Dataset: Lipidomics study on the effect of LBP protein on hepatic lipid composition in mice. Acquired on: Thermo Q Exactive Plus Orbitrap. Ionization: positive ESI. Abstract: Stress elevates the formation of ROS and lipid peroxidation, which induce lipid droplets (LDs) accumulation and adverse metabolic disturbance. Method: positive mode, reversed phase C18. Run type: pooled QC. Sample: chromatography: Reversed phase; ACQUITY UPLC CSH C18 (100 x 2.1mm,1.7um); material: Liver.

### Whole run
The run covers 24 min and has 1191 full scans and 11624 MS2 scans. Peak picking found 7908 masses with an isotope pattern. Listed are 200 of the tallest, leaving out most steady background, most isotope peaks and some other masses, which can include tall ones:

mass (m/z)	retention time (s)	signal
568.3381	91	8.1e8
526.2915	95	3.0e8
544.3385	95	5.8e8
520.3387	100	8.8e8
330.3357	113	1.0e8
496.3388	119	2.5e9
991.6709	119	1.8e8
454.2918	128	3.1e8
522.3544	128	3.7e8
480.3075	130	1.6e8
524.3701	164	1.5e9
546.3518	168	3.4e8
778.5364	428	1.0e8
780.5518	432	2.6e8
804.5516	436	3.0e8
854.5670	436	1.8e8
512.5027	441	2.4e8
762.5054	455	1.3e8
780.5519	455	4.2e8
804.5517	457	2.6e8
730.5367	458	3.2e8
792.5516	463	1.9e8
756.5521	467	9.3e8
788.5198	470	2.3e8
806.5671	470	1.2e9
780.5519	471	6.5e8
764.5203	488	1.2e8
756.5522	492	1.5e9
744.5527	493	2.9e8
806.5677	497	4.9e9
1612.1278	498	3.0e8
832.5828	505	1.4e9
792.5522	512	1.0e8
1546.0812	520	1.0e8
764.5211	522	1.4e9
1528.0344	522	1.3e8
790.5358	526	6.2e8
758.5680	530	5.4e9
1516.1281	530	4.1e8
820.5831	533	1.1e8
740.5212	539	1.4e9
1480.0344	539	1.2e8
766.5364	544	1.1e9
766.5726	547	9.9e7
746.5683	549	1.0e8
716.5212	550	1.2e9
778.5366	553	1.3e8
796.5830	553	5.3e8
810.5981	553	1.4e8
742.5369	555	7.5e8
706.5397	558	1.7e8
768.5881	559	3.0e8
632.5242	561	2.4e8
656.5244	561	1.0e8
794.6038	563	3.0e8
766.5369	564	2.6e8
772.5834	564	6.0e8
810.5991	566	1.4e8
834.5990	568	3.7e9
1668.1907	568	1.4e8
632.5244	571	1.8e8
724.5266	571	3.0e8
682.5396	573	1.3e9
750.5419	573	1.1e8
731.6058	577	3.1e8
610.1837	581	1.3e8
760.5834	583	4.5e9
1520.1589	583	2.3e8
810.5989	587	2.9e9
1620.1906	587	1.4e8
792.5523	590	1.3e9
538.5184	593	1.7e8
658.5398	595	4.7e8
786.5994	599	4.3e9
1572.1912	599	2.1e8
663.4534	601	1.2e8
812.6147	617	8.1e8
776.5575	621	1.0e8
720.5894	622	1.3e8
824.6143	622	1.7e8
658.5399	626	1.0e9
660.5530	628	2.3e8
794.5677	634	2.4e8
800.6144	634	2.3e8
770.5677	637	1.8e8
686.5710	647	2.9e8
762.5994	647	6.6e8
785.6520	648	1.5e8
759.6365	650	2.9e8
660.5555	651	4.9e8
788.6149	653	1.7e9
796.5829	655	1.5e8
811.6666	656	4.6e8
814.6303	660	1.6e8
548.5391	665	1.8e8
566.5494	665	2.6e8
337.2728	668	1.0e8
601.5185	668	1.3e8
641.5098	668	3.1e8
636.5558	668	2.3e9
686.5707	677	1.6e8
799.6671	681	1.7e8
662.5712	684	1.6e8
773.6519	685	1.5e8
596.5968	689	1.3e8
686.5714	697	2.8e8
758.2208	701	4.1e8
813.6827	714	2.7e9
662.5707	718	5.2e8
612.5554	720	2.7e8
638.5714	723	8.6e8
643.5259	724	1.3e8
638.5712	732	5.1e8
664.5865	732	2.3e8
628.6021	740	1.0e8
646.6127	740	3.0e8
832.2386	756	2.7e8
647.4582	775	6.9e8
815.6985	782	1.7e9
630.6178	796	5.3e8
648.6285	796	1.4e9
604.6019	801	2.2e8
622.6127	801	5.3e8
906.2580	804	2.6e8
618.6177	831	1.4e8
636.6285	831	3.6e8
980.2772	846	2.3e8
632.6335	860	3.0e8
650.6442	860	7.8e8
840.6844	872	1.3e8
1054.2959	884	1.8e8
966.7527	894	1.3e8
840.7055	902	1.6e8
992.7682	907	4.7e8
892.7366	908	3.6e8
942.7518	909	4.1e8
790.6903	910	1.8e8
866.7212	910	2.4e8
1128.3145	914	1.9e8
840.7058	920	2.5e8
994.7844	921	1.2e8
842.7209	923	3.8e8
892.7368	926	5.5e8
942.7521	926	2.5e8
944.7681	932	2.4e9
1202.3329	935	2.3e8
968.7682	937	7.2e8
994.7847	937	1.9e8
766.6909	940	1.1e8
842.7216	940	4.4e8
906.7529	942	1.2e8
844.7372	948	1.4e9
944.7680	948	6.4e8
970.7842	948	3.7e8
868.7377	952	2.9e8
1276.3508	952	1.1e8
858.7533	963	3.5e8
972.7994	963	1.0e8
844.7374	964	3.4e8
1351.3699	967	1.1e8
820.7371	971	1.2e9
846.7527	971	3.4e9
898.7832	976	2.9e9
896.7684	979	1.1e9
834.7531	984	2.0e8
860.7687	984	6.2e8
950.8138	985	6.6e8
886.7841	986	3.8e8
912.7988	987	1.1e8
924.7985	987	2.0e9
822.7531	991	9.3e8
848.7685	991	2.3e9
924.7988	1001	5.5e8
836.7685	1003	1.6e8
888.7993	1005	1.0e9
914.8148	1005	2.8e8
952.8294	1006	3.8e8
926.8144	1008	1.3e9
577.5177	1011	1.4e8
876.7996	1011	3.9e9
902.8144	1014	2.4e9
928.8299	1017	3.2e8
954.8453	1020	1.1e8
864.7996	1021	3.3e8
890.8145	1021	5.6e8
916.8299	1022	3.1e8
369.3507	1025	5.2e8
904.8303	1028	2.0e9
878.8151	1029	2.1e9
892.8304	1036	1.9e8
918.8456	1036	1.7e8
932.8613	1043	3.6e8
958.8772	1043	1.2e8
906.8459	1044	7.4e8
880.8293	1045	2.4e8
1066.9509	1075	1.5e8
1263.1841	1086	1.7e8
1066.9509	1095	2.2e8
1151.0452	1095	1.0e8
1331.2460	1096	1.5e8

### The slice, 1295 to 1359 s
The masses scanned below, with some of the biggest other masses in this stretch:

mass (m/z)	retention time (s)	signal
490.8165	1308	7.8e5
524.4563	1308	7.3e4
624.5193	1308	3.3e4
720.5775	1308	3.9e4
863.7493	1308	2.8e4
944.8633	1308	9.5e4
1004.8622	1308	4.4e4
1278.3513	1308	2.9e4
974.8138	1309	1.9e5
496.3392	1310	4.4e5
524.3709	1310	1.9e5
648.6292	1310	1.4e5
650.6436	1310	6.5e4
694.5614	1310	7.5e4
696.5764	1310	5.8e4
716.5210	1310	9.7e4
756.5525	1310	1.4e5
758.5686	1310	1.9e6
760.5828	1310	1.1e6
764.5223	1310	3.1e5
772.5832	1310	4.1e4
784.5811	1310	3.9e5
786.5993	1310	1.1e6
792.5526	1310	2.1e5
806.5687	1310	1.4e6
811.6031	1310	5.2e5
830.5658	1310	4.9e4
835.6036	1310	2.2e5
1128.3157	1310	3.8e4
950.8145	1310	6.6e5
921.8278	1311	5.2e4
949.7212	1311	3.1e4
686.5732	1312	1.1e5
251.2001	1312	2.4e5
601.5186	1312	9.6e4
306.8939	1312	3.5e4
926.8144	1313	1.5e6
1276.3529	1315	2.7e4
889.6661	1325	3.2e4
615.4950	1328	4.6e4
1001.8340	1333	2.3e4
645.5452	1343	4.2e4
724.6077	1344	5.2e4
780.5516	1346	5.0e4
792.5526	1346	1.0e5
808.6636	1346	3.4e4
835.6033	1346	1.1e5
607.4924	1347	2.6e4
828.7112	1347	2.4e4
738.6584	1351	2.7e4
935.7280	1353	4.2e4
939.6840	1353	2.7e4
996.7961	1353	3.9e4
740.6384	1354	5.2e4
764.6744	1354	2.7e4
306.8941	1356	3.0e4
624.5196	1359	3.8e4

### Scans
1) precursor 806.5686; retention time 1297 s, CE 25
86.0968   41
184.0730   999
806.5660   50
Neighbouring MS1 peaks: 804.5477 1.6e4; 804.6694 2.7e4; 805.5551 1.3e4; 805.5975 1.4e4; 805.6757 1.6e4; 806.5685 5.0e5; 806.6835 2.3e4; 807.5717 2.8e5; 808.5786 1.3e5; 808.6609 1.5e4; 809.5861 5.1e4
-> Lipid PC 38:6 (C46H80NO8P, [M+H]+); chains and positions are not fixed. (p = 0.96).
Fragment ions: 86.0968 C5H12N+; 184.0730 C5H15NO4P+; 806.5660 C46H81NO8P+ (precursor)

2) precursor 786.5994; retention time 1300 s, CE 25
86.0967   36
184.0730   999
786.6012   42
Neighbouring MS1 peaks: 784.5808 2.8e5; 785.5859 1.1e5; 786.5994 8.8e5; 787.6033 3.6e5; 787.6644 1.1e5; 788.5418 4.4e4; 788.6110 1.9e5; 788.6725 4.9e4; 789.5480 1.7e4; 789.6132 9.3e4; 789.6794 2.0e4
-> The ion is C44H85NO8P+. (p = 1.00).
Fragment ions: 184.0730 C5H15NO4P+; 786.6012 C44H85NO8P+ (precursor)

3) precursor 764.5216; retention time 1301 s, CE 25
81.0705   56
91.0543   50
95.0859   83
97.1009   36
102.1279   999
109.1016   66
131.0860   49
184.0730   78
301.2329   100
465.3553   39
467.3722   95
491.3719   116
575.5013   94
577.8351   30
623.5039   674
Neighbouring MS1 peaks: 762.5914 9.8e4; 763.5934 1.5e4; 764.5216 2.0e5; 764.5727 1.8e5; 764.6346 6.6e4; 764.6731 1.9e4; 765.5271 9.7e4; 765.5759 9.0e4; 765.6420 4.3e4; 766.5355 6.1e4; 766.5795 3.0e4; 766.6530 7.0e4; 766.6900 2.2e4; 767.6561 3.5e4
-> The ion is C43H75NO8P+. (p = 0.99).
Fragment ions: 81.0705 C6H9+; 91.0543 C7H7+; 95.0859 C7H11+; 102.1279 C6H16N+; 109.1016 C8H13+; 131.0860 C10H11+; 184.0730 C5H15NO4P+; 467.3722 C28H51O5+; 623.5039 C41H67O4+

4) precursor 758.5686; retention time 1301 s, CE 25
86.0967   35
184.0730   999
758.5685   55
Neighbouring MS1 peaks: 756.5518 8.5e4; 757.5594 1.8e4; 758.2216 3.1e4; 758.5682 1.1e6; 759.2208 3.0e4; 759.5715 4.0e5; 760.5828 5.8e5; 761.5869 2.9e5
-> Lipid PC 34:2 (C42H80NO8P, [M+H]+); chains and positions are not fixed. (p = 0.99).
Fragment ions: 184.0730 C5H15NO4P+; 758.5685 C42H81NO8P+ (precursor)

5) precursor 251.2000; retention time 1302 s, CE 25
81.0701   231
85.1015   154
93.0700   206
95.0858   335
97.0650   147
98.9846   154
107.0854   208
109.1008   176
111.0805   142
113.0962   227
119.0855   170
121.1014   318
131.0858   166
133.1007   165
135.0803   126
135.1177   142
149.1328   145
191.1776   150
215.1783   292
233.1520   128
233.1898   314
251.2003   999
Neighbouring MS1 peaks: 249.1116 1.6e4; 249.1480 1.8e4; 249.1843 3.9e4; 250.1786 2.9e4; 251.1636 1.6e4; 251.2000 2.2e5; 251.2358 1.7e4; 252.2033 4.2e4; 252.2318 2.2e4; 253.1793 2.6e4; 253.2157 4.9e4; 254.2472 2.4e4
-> The ion is C16H27O2+. (p = 1.00).
Fragment ions: 81.0701 C6H9+; 85.1015 C6H13+; 93.0700 C7H9+; 95.0858 C7H11+; 97.0650 C6H9O+; 107.0854 C8H11+; 109.1008 C8H13+; 111.0805 C7H11O+; 113.0962 C7H13O+; 119.0855 C9H11+; 121.1014 C9H13+; 131.0858 C10H11+; 133.1007 C10H13+; 135.0803 C9H11O+; 135.1177 C10H15+; 149.1328 C11H17+; 233.1898 C16H25O+ (loss of H2O); 251.2003 C16H27O2+ (precursor)

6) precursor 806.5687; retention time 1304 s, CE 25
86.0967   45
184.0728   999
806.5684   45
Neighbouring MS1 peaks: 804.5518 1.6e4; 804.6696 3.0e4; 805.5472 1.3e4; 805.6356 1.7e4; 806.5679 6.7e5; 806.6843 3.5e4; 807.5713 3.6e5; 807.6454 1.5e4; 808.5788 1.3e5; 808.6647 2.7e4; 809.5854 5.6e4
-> Lipid PC 38:6 (C46H80NO8P, [M+H]+); chains and positions are not fixed. (p = 0.97).
Fragment ions: 86.0967 C5H12N+; 184.0728 C5H15NO4P+; 806.5684 C46H81NO8P+ (precursor)

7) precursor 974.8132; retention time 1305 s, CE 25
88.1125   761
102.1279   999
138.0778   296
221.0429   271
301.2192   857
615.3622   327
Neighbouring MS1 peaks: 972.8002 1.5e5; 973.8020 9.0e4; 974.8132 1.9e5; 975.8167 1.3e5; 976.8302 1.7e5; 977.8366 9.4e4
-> Best ion formula, uncertain: C63H108NO6+. This scan alone may not settle the call. (p = 0.82)

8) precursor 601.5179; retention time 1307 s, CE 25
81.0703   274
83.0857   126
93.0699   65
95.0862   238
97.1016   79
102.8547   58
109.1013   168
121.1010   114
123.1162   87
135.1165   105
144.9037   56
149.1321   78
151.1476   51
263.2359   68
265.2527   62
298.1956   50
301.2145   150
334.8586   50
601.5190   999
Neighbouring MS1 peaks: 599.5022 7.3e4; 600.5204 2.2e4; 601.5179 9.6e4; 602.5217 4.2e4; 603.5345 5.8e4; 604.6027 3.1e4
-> Ion C39H69O4+, likely [M+H-H2O]+ of C39H70O5; structure open. (p = 0.90).
Fragment ions: 81.0703 C6H9+; 83.0857 C6H11+; 93.0699 C7H9+; 95.0862 C7H11+; 97.1016 C7H13+; 109.1013 C8H13+; 121.1010 C9H13+; 123.1162 C9H15+; 135.1165 C10H15+; 149.1321 C11H17+; 151.1476 C11H19+; 265.2527 C18H33O+; 601.5190 C39H69O4+ (precursor)

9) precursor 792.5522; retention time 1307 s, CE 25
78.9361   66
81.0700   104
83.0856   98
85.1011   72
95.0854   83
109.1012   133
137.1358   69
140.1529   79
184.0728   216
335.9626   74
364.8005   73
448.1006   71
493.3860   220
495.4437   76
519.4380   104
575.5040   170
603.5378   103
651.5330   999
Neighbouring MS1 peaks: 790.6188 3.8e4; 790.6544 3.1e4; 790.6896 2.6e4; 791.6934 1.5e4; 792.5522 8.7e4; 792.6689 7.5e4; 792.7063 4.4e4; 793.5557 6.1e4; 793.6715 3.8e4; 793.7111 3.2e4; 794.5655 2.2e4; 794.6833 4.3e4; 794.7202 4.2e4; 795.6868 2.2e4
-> The ion is C45H79NO8P+. The spectrum may be mixed.

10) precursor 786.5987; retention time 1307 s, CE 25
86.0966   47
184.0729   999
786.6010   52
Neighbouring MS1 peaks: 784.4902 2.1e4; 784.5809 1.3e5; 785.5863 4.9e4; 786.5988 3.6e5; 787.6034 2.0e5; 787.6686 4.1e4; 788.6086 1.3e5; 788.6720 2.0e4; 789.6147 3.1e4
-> The ion is C44H85NO8P+. (p = 1.00).
Fragment ions: 86.0966 C5H12N+; 184.0729 C5H15NO4P+; 786.6010 C44H85NO8P+ (precursor)

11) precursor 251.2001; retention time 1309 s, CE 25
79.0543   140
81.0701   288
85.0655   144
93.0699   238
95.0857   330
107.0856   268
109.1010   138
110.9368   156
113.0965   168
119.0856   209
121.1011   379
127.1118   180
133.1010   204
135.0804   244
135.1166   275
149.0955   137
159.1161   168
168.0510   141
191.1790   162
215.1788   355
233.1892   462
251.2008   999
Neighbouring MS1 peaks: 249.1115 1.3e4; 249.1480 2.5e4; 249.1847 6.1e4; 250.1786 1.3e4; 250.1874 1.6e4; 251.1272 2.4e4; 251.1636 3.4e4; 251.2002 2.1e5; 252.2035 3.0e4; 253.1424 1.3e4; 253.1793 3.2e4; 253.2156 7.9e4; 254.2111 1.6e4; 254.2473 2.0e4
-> The ion is C16H27O2+. (p = 1.00).
Fragment ions: 79.0543 C6H7+; 81.0701 C6H9+; 85.0655 C5H9O+; 93.0699 C7H9+; 95.0857 C7H11+; 107.0856 C8H11+; 109.1010 C8H13+; 113.0965 C7H13O+; 119.0856 C9H11+; 121.1011 C9H13+; 127.1118 C8H15O+; 133.1010 C10H13+; 135.0804 C9H11O+; 135.1166 C10H15+; 149.0955 C10H13O+; 191.1790 C14H23+ (loss of C2H4O2); 251.2008 C16H27O2+ (precursor)

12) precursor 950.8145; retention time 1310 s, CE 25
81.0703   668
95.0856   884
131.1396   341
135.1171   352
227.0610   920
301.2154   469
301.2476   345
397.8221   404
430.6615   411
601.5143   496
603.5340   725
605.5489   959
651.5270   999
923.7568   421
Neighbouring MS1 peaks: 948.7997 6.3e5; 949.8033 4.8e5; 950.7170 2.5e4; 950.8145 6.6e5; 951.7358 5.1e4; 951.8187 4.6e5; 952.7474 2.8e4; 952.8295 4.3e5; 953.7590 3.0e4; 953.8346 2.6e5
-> The ion is C59H109NNaO6+. Another ion of the same compound would help confirm this.

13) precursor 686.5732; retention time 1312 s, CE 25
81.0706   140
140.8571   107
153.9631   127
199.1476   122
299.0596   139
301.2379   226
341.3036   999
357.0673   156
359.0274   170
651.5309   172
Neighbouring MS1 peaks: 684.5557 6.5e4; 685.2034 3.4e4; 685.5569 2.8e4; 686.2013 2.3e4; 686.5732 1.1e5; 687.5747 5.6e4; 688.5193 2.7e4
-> Best ion formula, uncertain: C43H76NO5+. This scan alone may not settle the call.

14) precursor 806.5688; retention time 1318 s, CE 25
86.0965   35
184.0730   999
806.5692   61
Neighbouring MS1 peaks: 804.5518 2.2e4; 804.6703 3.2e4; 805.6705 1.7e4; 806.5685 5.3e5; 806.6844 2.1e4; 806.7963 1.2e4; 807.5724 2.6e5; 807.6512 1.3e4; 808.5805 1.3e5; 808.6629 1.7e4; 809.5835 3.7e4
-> Lipid PC 38:6 (C46H80NO8P, [M+H]+); chains and positions are not fixed. (p = 0.96).
Fragment ions: 184.0730 C5H15NO4P+; 806.5692 C46H81NO8P+ (precursor)

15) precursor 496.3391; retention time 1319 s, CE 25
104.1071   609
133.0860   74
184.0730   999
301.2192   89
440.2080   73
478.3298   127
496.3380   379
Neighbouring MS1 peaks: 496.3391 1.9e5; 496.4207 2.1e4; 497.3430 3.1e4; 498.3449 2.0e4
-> lysophosphatidylcholine; LPC 16:0; C24H50NO7P; [M+H]+.
Fragment ions: 104.1071 C5H14NO+; 184.0730 C5H15NO4P+; 478.3298 C24H49NO6P+ (loss of H2O); 496.3380 C24H51NO7P+ (precursor)

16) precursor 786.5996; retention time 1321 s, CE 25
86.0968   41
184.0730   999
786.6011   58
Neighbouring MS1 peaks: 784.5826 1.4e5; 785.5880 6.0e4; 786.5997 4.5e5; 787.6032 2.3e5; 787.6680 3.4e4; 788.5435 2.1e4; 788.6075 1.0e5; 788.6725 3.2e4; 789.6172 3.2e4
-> The ion is C44H85NO8P+. (p = 1.00).
Fragment ions: 86.0968 C5H12N+; 184.0730 C5H15NO4P+; 786.6011 C44H85NO8P+ (precursor)

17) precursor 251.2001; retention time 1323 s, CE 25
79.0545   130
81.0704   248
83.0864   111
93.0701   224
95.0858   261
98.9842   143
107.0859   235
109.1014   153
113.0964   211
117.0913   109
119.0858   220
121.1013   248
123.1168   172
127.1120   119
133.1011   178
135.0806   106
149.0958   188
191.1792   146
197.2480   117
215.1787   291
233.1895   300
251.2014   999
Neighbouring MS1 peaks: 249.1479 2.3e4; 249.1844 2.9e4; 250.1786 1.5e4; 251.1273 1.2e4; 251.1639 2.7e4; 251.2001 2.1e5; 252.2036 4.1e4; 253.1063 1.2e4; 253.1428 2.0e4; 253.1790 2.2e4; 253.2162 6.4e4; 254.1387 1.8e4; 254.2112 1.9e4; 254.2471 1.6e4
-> The ion is C16H27O2+. (p = 1.00).
Candidates for C16H26O2 [M+H]+, with the chance of each: Sclareolide, CC1(C)CCCC2(C)C1CCC1(C)OC(=O)CC12 (0.10); none of these (0.90)
Fragment ions: 79.0545 C6H7+; 81.0704 C6H9+; 83.0864 C6H11+; 93.0701 C7H9+; 95.0858 C7H11+; 107.0859 C8H11+; 109.1014 C8H13+; 113.0964 C7H13O+; 117.0913 C6H13O2+; 119.0858 C9H11+; 121.1013 C9H13+; 123.1168 C9H15+; 127.1120 C8H15O+; 133.1011 C10H13+; 135.0806 C9H11O+; 149.0958 C10H13O+; 191.1792 C14H23+ (loss of C2H4O2); 233.1895 C16H25O+ (loss of H2O); 251.2014 C16H27O2+ (precursor)

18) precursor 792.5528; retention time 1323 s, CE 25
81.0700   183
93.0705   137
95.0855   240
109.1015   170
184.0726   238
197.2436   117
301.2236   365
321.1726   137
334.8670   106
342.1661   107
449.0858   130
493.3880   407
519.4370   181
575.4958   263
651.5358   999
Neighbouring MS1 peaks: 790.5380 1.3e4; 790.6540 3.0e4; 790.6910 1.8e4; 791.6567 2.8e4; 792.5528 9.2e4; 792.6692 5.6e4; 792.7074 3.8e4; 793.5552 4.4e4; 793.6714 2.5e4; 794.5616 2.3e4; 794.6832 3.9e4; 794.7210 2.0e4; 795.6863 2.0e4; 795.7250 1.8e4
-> The ion is C45H79NO8P+. (p = 1.00).
Fragment ions: 81.0700 C6H9+; 93.0705 C7H9+; 95.0855 C7H11+; 109.1015 C8H13+; 321.1726 C21H23NO2+•; 493.3880 C30H53O5+; 651.5358 C43H71O4+

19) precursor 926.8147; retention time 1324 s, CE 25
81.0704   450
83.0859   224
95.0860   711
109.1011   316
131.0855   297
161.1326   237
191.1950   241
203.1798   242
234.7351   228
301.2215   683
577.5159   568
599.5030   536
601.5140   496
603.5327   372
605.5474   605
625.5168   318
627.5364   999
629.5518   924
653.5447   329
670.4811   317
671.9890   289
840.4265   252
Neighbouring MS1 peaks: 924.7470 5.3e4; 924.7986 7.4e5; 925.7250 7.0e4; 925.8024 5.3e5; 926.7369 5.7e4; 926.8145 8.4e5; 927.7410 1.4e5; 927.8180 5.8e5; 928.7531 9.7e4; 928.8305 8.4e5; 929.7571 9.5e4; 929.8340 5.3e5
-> Level 3: TG 56:5 | C59H104O6 | [M+NH4]+.
Fragment ions: 81.0704 C6H9+; 83.0859 C6H11+; 95.0860 C7H11+; 109.1011 C8H13+; 131.0855 C10H11+; 161.1326 C12H17+; 203.1798 C15H23+; 599.5030 C39H67O4+; 627.5364 C41H71O4+; 629.5518 C41H73O4+

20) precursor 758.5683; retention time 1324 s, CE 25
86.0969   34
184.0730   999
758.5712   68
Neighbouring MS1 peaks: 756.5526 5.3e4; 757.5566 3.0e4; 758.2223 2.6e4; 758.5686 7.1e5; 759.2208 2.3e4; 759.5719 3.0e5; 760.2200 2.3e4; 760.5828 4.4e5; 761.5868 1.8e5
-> PC 34:2, C42H80NO8P, [M+H]+; phosphatidylcholine by its class-specific fragments.
Fragment ions: 184.0730 C5H15NO4P+; 758.5712 C42H81NO8P+ (precursor)

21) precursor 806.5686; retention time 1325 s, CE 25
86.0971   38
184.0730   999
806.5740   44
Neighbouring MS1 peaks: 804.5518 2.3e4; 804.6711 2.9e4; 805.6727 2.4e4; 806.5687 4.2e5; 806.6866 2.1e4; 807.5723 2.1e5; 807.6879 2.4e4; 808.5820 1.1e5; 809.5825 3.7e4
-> Lipid PC 38:6 (C46H80NO8P, [M+H]+); chains and positions are not fixed. (p = 0.96).
Fragment ions: 184.0730 C5H15NO4P+; 806.5740 C46H81NO8P+ (precursor)

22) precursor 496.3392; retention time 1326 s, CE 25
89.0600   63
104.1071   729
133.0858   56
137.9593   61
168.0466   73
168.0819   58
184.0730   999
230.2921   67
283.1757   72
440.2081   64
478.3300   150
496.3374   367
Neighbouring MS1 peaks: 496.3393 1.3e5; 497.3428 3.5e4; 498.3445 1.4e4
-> Lipid: LPC 16:0 (C24H50NO7P, [M+H]+). The spectrum gives chain length, not branching or attachment site.
Fragment ions: 104.1071 C5H14NO+; 137.9593 CHNO5P+; 168.0819 C12H10N+; 184.0730 C5H15NO4P+; 478.3300 C24H49NO6P+ (loss of H2O); 496.3374 C24H51NO7P+ (precursor)

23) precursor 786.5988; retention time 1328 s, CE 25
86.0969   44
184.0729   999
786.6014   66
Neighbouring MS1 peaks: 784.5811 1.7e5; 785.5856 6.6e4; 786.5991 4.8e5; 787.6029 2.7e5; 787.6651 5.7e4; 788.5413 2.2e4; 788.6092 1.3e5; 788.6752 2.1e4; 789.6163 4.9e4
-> The ion is C44H85NO8P+. (p = 1.00).
Fragment ions: 86.0969 C5H12N+; 184.0729 C5H15NO4P+; 786.6014 C44H85NO8P+ (precursor)

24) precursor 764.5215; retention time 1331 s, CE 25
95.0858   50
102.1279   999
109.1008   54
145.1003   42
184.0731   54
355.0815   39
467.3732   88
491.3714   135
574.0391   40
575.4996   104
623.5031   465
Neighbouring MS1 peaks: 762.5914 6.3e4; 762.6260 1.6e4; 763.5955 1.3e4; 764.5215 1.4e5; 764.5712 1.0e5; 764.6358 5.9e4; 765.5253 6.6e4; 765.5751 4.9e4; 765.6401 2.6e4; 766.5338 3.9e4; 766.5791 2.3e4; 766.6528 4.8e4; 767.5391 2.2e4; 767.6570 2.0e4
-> The ion is C43H75NO8P+. This scan alone may not settle the call. (p = 0.97) The spectrum may be mixed.
Fragment ions: 95.0858 C7H11+; 102.1279 C6H16N+; 109.1008 C8H13+; 184.0731 C5H15NO4P+; 467.3732 C28H51O5+

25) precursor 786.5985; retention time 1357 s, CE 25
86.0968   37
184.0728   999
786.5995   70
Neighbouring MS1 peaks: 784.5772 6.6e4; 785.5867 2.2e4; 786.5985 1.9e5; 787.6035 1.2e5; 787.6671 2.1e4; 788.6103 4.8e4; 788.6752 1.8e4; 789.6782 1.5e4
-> The ion is C44H85NO8P+. (p = 1.00). Likely class: Glycerophospholipids.
Fragment ions: 184.0728 C5H15NO4P+; 786.5995 C44H85NO8P+ (precursor)

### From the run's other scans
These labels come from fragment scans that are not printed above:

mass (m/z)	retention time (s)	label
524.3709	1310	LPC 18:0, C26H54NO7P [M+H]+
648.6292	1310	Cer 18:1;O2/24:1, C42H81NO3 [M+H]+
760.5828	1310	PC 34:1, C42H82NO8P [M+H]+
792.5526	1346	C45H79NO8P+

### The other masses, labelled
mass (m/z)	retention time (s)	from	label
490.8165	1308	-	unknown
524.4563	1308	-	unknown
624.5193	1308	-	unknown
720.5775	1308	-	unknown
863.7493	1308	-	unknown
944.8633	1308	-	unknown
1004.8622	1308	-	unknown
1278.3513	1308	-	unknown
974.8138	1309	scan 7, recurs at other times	tentatively C63H108NO6+ (perhaps background, or a peak's tail)
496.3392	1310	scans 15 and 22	LPC 16:0, C24H50NO7P [M+H]+
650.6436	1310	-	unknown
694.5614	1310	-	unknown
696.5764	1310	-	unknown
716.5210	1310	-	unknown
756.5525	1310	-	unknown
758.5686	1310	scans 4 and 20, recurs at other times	PC 34:2, C42H80NO8P [M+H]+ (perhaps background, or a peak's tail)
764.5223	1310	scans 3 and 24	C43H75NO8P+
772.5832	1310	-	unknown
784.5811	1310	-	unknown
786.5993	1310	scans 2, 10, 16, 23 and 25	C44H85NO8P+
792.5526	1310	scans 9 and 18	probably C45H79NO8P+ (the spectrum may be mixed)
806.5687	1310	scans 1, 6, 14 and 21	PC 38:6, C46H80NO8P [M+H]+
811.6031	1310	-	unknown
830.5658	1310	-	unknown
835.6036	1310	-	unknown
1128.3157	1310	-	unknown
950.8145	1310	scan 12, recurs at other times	probably C59H109NNaO6+ (perhaps background, or a peak's tail)
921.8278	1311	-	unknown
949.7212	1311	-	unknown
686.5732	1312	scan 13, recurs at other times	tentatively C43H76NO5+ (perhaps background, or a peak's tail)
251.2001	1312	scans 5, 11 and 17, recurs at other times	C16H27O2+ (perhaps background, or a peak's tail)
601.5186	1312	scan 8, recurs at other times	probably C39H70O5 [M+H-H2O]+ (perhaps background, or a peak's tail)
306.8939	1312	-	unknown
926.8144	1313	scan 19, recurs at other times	TG 56:5, C59H104O6 [M+NH4]+ (perhaps background, or a peak's tail)
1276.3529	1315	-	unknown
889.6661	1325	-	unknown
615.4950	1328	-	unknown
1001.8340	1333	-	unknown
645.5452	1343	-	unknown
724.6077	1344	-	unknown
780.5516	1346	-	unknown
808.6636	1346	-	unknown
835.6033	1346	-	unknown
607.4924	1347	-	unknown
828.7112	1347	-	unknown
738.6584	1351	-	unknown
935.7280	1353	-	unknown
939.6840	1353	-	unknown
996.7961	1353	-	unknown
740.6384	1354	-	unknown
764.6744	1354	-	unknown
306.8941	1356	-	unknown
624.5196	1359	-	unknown